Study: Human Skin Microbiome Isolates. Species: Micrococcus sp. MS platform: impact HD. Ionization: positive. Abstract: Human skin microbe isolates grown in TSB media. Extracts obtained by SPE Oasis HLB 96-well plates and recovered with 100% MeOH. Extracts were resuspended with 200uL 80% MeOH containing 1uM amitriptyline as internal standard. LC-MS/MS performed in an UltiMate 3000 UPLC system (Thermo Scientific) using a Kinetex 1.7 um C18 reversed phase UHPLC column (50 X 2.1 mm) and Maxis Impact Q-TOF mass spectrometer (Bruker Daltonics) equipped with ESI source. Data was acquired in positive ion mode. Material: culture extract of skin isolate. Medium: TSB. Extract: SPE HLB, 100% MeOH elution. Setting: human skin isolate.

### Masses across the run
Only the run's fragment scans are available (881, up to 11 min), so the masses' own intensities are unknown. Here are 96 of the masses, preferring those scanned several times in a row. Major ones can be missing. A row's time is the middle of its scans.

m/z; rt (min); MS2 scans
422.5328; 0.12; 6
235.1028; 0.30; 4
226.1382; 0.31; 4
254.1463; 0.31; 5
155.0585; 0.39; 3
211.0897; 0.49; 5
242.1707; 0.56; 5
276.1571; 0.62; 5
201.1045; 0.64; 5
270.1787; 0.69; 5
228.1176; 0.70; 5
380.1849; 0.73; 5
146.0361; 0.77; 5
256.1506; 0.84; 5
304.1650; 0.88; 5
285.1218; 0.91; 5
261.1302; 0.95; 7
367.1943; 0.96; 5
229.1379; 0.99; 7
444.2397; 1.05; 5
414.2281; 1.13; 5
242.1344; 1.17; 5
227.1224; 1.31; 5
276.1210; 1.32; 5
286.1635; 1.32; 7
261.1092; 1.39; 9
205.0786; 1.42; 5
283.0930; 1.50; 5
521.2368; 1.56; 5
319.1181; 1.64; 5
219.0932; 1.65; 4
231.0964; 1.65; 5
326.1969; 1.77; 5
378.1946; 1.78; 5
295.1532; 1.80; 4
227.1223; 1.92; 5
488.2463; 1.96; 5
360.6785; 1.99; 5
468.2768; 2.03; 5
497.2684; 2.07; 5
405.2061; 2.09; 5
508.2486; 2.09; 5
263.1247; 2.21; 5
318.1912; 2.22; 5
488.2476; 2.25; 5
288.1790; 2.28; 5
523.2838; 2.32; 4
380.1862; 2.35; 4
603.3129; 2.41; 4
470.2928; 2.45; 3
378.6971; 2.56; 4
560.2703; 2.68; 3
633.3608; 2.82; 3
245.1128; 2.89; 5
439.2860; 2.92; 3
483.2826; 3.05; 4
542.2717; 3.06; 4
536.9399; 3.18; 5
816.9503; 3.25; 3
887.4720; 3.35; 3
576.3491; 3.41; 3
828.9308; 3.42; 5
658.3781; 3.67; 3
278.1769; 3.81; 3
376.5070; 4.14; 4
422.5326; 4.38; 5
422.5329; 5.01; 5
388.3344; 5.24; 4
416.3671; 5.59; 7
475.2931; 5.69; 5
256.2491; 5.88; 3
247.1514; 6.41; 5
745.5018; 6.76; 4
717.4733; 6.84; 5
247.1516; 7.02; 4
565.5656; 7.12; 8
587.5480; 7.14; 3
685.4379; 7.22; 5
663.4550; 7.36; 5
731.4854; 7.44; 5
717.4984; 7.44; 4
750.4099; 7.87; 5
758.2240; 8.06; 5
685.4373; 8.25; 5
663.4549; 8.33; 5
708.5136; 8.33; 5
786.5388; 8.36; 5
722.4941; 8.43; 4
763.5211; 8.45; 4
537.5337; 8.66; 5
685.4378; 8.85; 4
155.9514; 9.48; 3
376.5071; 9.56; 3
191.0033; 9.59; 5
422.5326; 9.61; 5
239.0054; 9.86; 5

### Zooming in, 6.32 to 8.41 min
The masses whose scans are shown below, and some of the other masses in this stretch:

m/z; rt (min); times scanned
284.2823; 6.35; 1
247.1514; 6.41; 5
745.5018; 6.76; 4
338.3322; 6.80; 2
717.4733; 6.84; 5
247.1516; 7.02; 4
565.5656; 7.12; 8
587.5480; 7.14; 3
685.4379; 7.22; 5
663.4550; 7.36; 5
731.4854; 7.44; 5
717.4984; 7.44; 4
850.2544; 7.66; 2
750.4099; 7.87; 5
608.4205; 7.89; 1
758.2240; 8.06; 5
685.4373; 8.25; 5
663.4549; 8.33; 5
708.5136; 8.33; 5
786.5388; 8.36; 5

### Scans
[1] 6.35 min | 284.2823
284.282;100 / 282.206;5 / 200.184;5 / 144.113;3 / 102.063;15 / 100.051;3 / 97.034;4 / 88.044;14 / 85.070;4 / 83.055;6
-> Unknown.

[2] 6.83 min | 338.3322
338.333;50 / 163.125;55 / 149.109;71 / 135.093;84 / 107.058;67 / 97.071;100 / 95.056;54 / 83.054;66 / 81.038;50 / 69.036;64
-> Not annotated.

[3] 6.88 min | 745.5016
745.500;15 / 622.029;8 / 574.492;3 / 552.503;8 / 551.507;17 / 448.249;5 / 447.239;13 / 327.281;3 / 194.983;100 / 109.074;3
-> Ion formula probably C38H75NaO10P+.

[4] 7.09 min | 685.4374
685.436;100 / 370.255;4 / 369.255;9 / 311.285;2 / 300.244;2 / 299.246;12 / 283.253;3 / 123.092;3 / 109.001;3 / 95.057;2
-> Ion formula probably C37H67O7P2+. A better scan would help confirm this.

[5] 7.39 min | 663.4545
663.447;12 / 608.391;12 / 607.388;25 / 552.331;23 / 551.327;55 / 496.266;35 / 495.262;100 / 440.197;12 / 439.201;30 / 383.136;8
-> Composition C42H64O4P+; not identified further. A better scan would help confirm this.

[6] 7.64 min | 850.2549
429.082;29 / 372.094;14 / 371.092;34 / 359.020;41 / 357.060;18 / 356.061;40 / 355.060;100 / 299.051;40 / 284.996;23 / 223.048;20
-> Ion formula probably C42H44NO18+. This ion alone may not settle the call.
Peak formulas, by exact mass:
- 223.048 C10H9NO5+•
- 284.996 C6H7NO12+•
- 357.060 C18H13O8+
- 371.092 C23H15O5+
- 429.082 C21H17O10+

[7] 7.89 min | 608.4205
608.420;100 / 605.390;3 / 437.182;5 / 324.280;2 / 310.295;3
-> Ion formula probably C31H64NO6P2+. A better scan would help confirm this.

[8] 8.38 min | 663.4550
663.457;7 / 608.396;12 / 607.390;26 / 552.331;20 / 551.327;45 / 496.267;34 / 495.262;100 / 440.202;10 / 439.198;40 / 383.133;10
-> Composition C42H64O4P+; not identified further. A better scan would help confirm this.

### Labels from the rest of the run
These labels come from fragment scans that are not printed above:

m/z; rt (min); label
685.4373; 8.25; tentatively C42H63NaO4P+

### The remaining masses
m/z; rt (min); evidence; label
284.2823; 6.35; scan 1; unknown
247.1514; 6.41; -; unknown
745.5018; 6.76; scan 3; tentatively C38H75NaO10P+
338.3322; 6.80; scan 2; unknown
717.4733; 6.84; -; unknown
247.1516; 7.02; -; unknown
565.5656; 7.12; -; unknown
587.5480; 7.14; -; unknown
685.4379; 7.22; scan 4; tentatively C37H67O7P2+
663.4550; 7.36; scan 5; probably C42H64O4P+
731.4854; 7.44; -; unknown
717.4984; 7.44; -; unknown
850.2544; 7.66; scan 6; tentatively C42H44NO18+
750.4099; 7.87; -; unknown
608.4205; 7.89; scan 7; tentatively C31H64NO6P2+
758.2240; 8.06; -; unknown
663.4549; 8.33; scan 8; probably C42H64O4P+
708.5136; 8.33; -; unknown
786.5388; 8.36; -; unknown